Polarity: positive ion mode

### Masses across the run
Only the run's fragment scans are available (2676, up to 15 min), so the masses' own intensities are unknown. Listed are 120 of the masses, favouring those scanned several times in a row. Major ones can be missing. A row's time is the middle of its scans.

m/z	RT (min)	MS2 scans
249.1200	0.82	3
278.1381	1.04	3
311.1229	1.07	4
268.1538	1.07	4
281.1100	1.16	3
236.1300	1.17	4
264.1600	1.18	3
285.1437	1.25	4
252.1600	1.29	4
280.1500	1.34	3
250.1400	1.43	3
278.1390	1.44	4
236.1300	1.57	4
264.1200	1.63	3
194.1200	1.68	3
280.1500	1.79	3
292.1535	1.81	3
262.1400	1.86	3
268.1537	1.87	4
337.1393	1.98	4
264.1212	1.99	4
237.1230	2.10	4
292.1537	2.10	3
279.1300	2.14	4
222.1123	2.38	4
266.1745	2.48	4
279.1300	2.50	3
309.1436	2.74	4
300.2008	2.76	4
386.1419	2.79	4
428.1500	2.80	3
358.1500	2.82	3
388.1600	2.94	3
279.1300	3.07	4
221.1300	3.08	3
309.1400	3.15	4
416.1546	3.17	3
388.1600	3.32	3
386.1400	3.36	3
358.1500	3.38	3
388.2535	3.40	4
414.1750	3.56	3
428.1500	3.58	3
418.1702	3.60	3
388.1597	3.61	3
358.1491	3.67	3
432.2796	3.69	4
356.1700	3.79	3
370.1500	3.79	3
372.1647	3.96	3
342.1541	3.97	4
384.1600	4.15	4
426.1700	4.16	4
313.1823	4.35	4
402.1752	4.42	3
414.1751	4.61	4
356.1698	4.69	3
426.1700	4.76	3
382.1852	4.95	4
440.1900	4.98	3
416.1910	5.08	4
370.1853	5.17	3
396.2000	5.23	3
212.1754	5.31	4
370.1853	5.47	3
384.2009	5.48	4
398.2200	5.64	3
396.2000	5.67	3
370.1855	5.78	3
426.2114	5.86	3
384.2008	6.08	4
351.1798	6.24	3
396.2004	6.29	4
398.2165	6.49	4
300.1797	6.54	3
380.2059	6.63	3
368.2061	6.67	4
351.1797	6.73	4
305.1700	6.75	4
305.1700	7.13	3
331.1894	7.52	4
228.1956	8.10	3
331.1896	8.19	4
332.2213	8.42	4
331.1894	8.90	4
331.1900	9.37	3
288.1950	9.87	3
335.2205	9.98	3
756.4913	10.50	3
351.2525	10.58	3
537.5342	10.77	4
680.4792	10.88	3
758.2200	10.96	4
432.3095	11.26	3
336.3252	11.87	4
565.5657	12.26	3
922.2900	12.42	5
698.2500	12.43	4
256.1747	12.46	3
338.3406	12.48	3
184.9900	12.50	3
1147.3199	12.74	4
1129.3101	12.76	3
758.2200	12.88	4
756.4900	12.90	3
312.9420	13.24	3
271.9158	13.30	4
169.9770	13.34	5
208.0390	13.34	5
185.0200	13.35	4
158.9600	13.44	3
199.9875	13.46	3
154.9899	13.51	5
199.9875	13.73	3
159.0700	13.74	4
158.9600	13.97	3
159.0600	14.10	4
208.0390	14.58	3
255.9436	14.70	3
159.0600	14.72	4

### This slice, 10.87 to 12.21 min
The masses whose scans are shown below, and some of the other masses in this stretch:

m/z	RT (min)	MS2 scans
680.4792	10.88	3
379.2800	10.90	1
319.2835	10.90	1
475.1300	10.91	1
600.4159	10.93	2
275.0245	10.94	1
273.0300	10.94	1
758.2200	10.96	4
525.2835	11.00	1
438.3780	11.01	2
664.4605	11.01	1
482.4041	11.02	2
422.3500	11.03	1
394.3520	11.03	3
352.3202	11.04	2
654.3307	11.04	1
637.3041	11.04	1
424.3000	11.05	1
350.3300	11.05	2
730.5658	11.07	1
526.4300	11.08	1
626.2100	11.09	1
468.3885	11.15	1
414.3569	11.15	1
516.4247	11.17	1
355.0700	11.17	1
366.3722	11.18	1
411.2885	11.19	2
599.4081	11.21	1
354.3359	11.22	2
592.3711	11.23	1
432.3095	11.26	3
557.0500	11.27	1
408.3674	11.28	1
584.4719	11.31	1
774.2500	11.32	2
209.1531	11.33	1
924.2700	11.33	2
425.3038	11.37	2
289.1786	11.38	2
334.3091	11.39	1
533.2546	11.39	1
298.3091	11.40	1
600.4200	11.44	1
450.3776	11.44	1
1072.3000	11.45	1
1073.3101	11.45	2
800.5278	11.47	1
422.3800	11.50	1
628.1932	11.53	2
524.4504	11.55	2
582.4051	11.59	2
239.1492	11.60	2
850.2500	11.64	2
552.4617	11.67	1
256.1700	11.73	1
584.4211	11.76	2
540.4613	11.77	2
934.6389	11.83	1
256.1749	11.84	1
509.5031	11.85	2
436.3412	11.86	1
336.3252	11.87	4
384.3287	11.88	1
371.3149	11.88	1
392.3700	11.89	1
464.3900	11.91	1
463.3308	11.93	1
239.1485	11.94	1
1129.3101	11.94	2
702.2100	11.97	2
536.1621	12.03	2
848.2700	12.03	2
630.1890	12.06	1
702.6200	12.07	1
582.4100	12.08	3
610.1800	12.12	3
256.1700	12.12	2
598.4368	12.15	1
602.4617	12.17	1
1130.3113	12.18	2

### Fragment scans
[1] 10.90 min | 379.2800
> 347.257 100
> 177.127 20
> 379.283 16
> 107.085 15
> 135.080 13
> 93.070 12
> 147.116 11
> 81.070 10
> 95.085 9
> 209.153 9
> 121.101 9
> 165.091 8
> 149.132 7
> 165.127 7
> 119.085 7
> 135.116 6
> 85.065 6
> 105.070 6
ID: Small ions: 165.127 C11H17O+, 149.132 C11H17+, 147.116 C11H15+, 135.116 C10H15+, 135.080 C9H11O+, 119.085 C9H11+, 107.085 C8H11+, 105.070 C8H9+, 95.085 C7H11+, 93.070 C7H9+, 85.065 C5H9O+, 81.070 C6H9+.

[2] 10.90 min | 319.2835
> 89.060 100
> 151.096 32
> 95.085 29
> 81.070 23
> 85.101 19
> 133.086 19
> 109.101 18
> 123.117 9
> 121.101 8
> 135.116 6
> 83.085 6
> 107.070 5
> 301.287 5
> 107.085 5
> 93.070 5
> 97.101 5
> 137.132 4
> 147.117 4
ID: [M+H]+ of C18H38O4; a weak lead is Triethylene Glycol Monododecyl Ether, CCCCCCCCCCCCOCCOCCOCCO or something close to it. Confidence 0.51.
Peak formulas, by exact mass:
- 81.070 = C6H9+
- 83.085 = C6H11+
- 85.101 = C6H13+
- 93.070 = C7H9+
- 95.085 = C7H11+
- 97.101 = C7H13+
- 107.070 = C4H11O3+
- 107.085 = C8H11+
- 109.101 = C8H13+
- 123.117 = C9H15+
- 135.116 = C10H15+
- 137.132 = C10H17+
- 147.117 = C11H15+
- 151.096 = C6H15O4+
Candidates for C18H38O4 [M+H]+, with the chance of each:
- Triethylene Glycol Monododecyl Ether, CCCCCCCCCCCCOCCOCCOCCO 0.21
- other 0.79

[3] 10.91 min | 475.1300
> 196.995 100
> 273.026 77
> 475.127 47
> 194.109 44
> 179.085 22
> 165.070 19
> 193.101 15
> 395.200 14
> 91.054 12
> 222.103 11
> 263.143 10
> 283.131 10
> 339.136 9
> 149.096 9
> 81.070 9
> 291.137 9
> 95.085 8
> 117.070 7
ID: Small ions: 149.096 C10H13O+, 117.070 C9H9+, 95.085 C7H11+, 91.054 C7H7+, 81.070 C6H9+.

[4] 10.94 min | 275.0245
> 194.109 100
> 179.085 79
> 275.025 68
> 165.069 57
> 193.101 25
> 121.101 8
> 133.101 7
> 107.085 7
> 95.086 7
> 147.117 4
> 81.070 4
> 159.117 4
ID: Unassigned.

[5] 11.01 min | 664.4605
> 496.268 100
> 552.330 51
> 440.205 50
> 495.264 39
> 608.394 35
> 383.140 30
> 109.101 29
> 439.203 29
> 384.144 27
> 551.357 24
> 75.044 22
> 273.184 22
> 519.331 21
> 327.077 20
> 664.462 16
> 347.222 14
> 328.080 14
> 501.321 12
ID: Small ions: 109.101 C8H13+, 75.044 C3H7O2+.

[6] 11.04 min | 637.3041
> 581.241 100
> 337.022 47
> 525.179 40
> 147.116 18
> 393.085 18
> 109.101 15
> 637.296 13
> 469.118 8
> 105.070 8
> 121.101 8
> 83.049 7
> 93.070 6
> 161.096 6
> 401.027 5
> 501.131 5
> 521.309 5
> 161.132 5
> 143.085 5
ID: Tentatively CC(C)(C)c1ccc(OP2(=O)OCC3(CO2)COP(=O)(Oc2ccc(C(C)(C)C)cc2C(C)(C)C)OC3)c(C(C)(C)C)c1 (C33H50O8P2, [M+H]+). Confidence 0.61.
Peak formulas, by exact mass:
- 83.049 = C5H7O+
- 93.070 = C7H9+
- 105.070 = C8H9+
- 109.101 = C8H13+
- 143.085 = C11H11+
- 147.116 = C11H15+
- 161.096 = C11H13O+
- 161.132 = C12H17+
- 337.022 = C11H15O8P2+
- 393.085 = C15H23O8P2+
- 469.118 = C21H27O8P2+
- 525.179 = C25H35O8P2+
- 581.241 = C29H43O8P2+ loss of C4H8
Candidates for C33H50O8P2 [M+H]+, with the chance of each:
- CC(C)(C)c1ccc(OP2(=O)OCC3(CO2)COP(=O)(Oc2ccc(C(C)(C)C)cc2C(C)(C)C)OC3)c(C(C)(C)C)c1 0.61
- other 0.39

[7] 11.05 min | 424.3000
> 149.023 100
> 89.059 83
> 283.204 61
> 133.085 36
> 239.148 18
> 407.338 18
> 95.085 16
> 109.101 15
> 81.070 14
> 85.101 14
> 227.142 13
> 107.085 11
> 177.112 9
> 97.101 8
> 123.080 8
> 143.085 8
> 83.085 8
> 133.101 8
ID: Small ions: 143.085 C11H11+, 123.080 C8H11O+, 109.101 C8H13+, 107.085 C8H11+, 97.101 C7H13+, 95.085 C7H11+, 89.059 C4H9O2+, 85.101 C6H13+, 83.085 C6H11+, 81.070 C6H9+. Commonly read as 89.059 (polyethylene glycol unit), though other structures fit.

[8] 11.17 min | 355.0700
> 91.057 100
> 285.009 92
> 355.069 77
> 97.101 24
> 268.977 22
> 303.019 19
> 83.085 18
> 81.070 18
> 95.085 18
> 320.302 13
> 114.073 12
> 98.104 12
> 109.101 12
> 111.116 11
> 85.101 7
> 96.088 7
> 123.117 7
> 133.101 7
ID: Small ions: 123.117 C9H15+, 111.116 C8H15+, 109.101 C8H13+, 97.101 C7H13+, 95.085 C7H11+, 85.101 C6H13+, 83.085 C6H11+, 81.070 C6H9+.

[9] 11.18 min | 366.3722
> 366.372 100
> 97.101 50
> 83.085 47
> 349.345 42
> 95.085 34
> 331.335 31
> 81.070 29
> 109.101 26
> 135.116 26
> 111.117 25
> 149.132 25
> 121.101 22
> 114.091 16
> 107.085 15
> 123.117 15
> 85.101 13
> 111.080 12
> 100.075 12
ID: Likely formula C24H47NO ([M+H]+, ion C24H48NO+). Confidence 0.93. Likely class: Fatty Acyls.
Peak formulas, by exact mass:
- 81.070 = C6H9+
- 83.085 = C6H11+
- 85.101 = C6H13+
- 95.085 = C7H11+
- 97.101 = C7H13+
- 100.075 = C5H10NO+
- 107.085 = C8H11+
- 109.101 = C8H13+
- 111.080 = C7H11O+
- 111.117 = C8H15+
- 114.091 = C6H12NO+
- 123.117 = C9H15+
- 135.116 = C10H15+
- 149.132 = C11H17+
- 331.335 = C24H43+ loss of H2O + NH3
- 349.345 = C24H45O+ loss of NH3
- 366.372 = precursor

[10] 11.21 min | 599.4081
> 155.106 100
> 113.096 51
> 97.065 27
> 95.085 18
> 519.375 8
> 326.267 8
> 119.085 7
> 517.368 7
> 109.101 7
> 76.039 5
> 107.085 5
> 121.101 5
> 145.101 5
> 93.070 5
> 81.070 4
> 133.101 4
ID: Ion formula probably C40H55O4+. Confidence 0.67.
Peak formulas, by exact mass:
- 81.070 = C6H9+
- 93.070 = C7H9+
- 95.085 = C7H11+
- 97.065 = C6H9O+
- 107.085 = C8H11+
- 109.101 = C8H13+
- 113.096 = C7H13O+
- 119.085 = C9H11+
- 155.106 = C9H15O2+
- 517.368 = C35H49O3+ loss of C5H6O

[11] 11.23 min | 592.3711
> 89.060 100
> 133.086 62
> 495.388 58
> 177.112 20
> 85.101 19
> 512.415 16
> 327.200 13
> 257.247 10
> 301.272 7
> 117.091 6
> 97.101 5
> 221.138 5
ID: [M+NH4]+ of C26H54O11S; a weak lead is CCCCCCCCCCCCOCCOCCOCCOCCOCCOCCOCCOS(=O)(=O)O or something close to it. Confidence 0.57.
Peak formulas, by exact mass:
- 85.101 = C6H13+
- 89.060 = C4H9O2+
- 97.101 = C7H13+
- 117.091 = C6H13O2+
- 177.112 = C8H17O4+
- 221.138 = C10H21O5+
- 257.247 = C16H33O2+
- 301.272 = C18H37O3+
- 327.200 = C14H31O8+
- 495.388 = C26H55O8+ loss of H3NO3S

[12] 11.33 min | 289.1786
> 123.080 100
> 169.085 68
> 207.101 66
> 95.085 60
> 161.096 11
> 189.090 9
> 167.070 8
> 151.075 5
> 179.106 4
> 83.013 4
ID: Ion formula probably C18H25O3+. Confidence 0.65.
Peak formulas, by exact mass:
- 83.013 = C4H3O2+
- 95.085 = C7H11+
- 123.080 = C8H11O+
- 151.075 = C9H11O2+
- 161.096 = C11H13O+
- 167.070 = C9H11O3+
- 169.085 = C9H13O3+
- 179.106 = C11H15O2+
- 189.090 = C12H13O2+
- 207.101 = C12H15O3+ loss of C6H10

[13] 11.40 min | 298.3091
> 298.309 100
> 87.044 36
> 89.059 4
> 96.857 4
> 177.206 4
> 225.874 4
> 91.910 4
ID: Ion formula probably C19H40NO+. This scan alone may not settle the call.

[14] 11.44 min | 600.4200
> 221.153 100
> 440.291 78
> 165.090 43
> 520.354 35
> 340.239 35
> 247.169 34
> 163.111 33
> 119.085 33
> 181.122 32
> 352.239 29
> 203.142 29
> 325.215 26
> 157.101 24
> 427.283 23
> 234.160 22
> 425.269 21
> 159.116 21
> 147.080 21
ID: Small ions: 163.111 C11H15O+, 159.116 C12H15+, 157.101 C12H13+, 119.085 C9H11+.

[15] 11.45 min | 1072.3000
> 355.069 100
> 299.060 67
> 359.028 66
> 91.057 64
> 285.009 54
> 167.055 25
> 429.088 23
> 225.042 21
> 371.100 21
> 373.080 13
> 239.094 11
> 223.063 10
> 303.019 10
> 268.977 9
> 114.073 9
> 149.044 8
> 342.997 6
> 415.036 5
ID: Reads as siloxane background ion. Confidence 0.95.

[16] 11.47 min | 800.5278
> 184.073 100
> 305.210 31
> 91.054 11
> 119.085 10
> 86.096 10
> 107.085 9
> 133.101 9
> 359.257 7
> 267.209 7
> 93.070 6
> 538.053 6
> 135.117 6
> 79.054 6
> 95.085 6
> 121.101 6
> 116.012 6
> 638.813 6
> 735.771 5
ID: Small ions: 135.117 C10H15+, 119.085 C9H11+, 107.085 C8H11+, 95.085 C7H11+, 93.070 C7H9+, 91.054 C7H7+, 86.096 C5H12N+, 79.054 C6H7+.

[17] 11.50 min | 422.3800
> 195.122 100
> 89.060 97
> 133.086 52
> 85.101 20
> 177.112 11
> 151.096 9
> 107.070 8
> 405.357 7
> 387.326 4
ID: Small ions: 151.096 C6H15O4+, 107.070 C4H11O3+, 89.060 C4H9O2+, 85.101 C6H13+. Commonly read as 89.060 (polyethylene glycol unit), though other structures fit.

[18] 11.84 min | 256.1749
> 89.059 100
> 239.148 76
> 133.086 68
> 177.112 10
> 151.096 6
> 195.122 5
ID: [M+NH4]+ of C10H22O6; probably pentaethylene glycol, OCCOCCOCCOCCOCCO or a near isomer. Confidence 0.75. Likely class: Organooxygen compounds.
Peak formulas, by exact mass:
- 89.059 = C4H9O2+
- 151.096 = C6H15O4+
- 177.112 = C8H17O4+
- 195.122 = C8H19O5+ loss of C2H7NO
- 239.148 = C10H23O6+ loss of NH3
Candidates for C10H22O6 [M+NH4]+, with the chance of each:
- pentaethylene glycol, OCCOCCOCCOCCOCCO 0.46
- other 0.54

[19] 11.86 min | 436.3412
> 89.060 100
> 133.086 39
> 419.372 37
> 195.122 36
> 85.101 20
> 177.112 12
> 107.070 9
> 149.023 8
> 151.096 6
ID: Ion formula probably C26H46NO4+. This scan alone may not settle the call. Confidence 0.81.
Peak formulas, by exact mass:
- 85.101 = C6H13+
- 107.070 = C4H11O3+
- 149.023 = C8H5O3+
- 151.096 = C6H15O4+

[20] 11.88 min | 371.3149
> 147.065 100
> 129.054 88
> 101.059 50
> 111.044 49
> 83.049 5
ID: [M+H]+ of C22H42O4, probably Di(2-ethylhexyl) adipate, CCCCC(CC)COC(=O)CCCCC(=O)OCC(CC)CCCC. Confidence 0.75.
Peak formulas, by exact mass:
- 83.049 = C5H7O+
- 101.059 = C5H9O2+
- 111.044 = C6H7O2+
- 129.054 = C6H9O3+
- 147.065 = C6H11O4+
Candidates for C22H42O4 [M+H]+, with the chance of each:
- Di(2-ethylhexyl) adipate, CCCCC(CC)COC(=O)CCCCC(=O)OCC(CC)CCCC 0.75
- Dioctyl adipate, CCCCCCCCOC(=O)CCCCC(=O)OCCCCCCCC 0.07
- other 0.18

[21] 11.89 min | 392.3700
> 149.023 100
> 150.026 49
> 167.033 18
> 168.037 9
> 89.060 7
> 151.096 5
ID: Small ions: 151.096 C6H15O4+, 89.060 C4H9O2+.

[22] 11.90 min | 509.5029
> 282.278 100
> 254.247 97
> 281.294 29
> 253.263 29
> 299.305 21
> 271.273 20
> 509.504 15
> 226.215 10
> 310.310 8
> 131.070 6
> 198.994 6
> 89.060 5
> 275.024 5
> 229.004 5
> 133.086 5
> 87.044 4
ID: [M+H]+ of C32H64N2O2; probably N-[2-(tetradecanoylamino)ethyl]hexadecanamide, CCCCCCCCCCCCCCCC(=O)NCCNC(=O)CCCCCCCCCCCCC or a near isomer. Confidence 0.76.
Peak formulas, by exact mass:
- 87.044 = C4H7O2+
- 226.215 = C14H28NO+
- 253.263 = C16H33N2+
- 254.247 = C16H32NO+
- 271.273 = C16H35N2O+
- 281.294 = C18H37N2+
- 282.278 = C18H36NO+
- 299.305 = C18H39N2O+
- 310.310 = C20H40NO+
- 509.504 = precursor

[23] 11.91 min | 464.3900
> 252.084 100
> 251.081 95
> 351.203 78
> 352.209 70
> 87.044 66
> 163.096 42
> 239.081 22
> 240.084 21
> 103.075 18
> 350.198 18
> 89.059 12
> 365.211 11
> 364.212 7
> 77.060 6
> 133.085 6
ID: Small ions: 163.096 C7H15O4+, 103.075 C5H11O2+, 89.059 C4H9O2+, 87.044 C4H7O2+, 77.060 C3H9O2+.

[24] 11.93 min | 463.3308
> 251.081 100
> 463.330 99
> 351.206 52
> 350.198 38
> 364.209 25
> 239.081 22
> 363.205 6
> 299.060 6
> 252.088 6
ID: [M+H]+ of C30H42N2O2; a weak lead is 1,4-bis(octylamino)anthracene-9,10-dione, CCCCCCCCNc1ccc(NCCCCCCCC)c2c1C(=O)c1ccccc1C2=O or something close to it. Confidence 0.53.
Peak formulas, by exact mass:
- 239.081 = C14H11N2O2+
- 251.081 = C15H11N2O2+
- 350.198 = C22H26N2O2+•
- 351.206 = C22H27N2O2+
- 363.205 = C23H27N2O2+
- 463.330 = precursor
Candidates for C30H42N2O2 [M+H]+, with the chance of each:
- 1,4-bis(octylamino)anthracene-9,10-dione, CCCCCCCCNc1ccc(NCCCCCCCC)c2c1C(=O)c1ccccc1C2=O 0.26
- 1,4-bis(2-ethylhexylamino)anthracene-9,10-dione, CCCCC(CC)CNc1ccc(NCC(CC)CCCC)c2c1C(=O)c1ccccc1C2=O 0.26
- other 0.48

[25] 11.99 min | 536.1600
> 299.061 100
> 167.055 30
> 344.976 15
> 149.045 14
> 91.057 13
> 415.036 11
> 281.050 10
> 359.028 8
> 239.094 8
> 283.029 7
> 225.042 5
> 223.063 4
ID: Reads as siloxane background ion. Confidence 0.95.

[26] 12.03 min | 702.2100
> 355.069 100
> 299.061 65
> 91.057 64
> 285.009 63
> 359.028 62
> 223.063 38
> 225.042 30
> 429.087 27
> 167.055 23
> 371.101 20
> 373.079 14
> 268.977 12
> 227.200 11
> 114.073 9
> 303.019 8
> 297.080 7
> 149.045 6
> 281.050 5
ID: Reads as siloxane background ion. Confidence 0.95.

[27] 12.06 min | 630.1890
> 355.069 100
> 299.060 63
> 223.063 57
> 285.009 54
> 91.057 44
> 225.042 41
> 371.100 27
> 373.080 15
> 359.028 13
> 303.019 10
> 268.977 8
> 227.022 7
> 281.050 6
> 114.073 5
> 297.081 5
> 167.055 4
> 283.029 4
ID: Reads as siloxane background ion. Confidence 0.95.

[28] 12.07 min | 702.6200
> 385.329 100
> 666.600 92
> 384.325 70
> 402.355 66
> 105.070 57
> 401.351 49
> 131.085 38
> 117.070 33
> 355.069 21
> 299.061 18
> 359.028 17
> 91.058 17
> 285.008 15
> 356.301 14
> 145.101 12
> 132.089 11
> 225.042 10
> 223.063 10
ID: Losses from the precursor: 2 H2O to 666.600. Small ions: 131.085 C10H11+, 117.070 C9H9+, 105.070 C8H9+.

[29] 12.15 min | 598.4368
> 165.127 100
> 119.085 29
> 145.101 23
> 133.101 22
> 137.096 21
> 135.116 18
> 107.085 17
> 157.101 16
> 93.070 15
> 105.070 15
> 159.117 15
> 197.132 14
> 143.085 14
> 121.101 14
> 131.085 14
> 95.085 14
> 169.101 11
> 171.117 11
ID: Small ions: 171.117 C13H15+, 169.101 C13H13+, 165.127 C11H17O+, 159.117 C12H15+, 157.101 C12H13+, 143.085 C11H11+, 137.096 C9H13O+, 135.116 C10H15+, 131.085 C10H11+, 119.085 C9H11+, 107.085 C8H11+, 105.070 C8H9+, 95.085 C7H11+, 93.070 C7H9+. Tentative formulas, best first: C37H61NO3P+ 0.13.

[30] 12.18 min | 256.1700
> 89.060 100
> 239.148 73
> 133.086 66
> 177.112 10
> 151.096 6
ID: Not annotated.

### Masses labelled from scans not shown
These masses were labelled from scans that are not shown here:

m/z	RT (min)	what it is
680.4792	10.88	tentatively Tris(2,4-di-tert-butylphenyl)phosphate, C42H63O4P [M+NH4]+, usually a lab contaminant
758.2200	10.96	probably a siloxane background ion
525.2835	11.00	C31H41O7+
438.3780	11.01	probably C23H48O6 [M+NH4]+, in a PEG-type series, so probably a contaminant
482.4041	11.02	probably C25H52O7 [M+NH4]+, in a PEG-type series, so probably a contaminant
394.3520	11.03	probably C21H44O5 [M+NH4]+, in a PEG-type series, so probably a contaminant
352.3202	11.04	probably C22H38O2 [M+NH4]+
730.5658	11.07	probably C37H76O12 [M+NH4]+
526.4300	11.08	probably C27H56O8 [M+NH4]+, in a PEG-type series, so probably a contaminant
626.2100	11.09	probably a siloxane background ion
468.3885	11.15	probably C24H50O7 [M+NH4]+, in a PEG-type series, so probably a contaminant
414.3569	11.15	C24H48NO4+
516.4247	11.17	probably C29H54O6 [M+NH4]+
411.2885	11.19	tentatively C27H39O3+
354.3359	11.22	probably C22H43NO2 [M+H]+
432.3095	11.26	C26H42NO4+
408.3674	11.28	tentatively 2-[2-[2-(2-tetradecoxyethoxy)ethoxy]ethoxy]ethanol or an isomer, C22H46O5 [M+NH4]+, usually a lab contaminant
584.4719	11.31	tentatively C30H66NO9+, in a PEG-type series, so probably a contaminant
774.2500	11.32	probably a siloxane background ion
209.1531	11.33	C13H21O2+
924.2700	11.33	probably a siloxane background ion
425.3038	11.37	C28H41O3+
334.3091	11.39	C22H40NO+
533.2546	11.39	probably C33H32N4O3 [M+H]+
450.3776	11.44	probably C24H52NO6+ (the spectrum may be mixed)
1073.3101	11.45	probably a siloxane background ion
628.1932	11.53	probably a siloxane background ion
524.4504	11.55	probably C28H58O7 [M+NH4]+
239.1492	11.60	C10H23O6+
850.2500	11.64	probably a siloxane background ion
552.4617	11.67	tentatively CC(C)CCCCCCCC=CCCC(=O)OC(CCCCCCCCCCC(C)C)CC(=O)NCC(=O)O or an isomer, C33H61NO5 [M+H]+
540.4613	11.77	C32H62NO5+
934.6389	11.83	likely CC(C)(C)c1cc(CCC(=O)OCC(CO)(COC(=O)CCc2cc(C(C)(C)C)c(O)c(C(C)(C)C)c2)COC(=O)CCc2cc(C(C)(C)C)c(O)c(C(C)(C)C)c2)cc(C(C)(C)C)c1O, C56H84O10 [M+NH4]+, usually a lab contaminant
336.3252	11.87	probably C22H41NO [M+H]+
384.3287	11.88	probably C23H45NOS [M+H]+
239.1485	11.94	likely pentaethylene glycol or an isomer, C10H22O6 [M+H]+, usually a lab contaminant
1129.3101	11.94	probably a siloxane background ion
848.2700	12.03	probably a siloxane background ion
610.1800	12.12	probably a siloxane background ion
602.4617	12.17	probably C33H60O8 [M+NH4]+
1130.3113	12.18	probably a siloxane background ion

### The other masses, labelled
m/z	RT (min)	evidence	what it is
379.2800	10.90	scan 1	unknown
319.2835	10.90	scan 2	tentatively Triethylene Glycol Monododecyl Ether or an isomer, C18H38O4 [M+H]+, usually a lab contaminant
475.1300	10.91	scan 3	unknown
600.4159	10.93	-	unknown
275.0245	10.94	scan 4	unknown
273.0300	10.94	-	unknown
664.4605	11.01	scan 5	unknown
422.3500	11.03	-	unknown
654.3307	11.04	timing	probably [M+NH4]+ of the molecule that gives 637.3041 (C33H50O8P2), usually a lab contaminant
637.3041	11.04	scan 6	tentatively CC(C)(C)c1ccc(OP2(=O)OCC3(CO2)COP(=O)(Oc2ccc(C(C)(C)C)cc2C(C)(C)C)OC3)c(C(C)(C)C)c1, C33H50O8P2 [M+H]+, usually a lab contaminant
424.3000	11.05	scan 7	unknown
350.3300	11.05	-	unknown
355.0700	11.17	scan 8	unknown
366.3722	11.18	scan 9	probably C24H47NO [M+H]+
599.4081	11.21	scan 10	tentatively C40H55O4+
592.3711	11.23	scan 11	tentatively CCCCCCCCCCCCOCCOCCOCCOCCOCCOCCOCCOS(=O)(=O)O or an isomer, C26H54O11S [M+NH4]+, usually a lab contaminant
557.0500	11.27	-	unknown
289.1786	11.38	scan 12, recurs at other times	tentatively C18H25O3+ (perhaps background, or a peak's tail)
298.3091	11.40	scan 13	tentatively C19H40NO+
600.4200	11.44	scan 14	unknown
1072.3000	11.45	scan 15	probably a siloxane background ion
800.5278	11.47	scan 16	unknown
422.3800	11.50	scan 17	unknown
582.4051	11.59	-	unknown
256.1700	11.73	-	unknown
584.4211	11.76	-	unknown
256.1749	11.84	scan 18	likely pentaethylene glycol or an isomer, C10H22O6 [M+NH4]+, usually a lab contaminant
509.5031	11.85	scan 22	likely N-[2-(tetradecanoylamino)ethyl]hexadecanamide or an isomer, C32H64N2O2 [M+H]+, usually a lab contaminant
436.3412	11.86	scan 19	tentatively C26H46NO4+
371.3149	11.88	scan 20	likely Di(2-ethylhexyl) adipate, C22H42O4 [M+H]+, usually a lab contaminant
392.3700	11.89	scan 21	unknown
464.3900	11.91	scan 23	unknown
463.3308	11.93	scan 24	tentatively 1,4-bis(octylamino)anthracene-9,10-dione or an isomer, C30H42N2O2 [M+H]+, usually a lab contaminant
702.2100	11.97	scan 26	probably a siloxane background ion
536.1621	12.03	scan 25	probably a siloxane background ion
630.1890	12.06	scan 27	probably a siloxane background ion
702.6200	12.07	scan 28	unknown
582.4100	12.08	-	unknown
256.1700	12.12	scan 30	unknown
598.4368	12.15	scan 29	unknown

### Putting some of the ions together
- At 11.04 min, 2 masses probably come from one molecule, tentatively CC(C)(C)c1ccc(OP2(=O)OCC3(CO2)COP(=O)(Oc2ccc(C(C)(C)C)cc2C(C)(C)C)OC3)c(C(C)(C)C)c1 (C33H50O8P2), usually a lab contaminant: 637.3041 [M+H]+ and 654.3307 [M+NH4]+.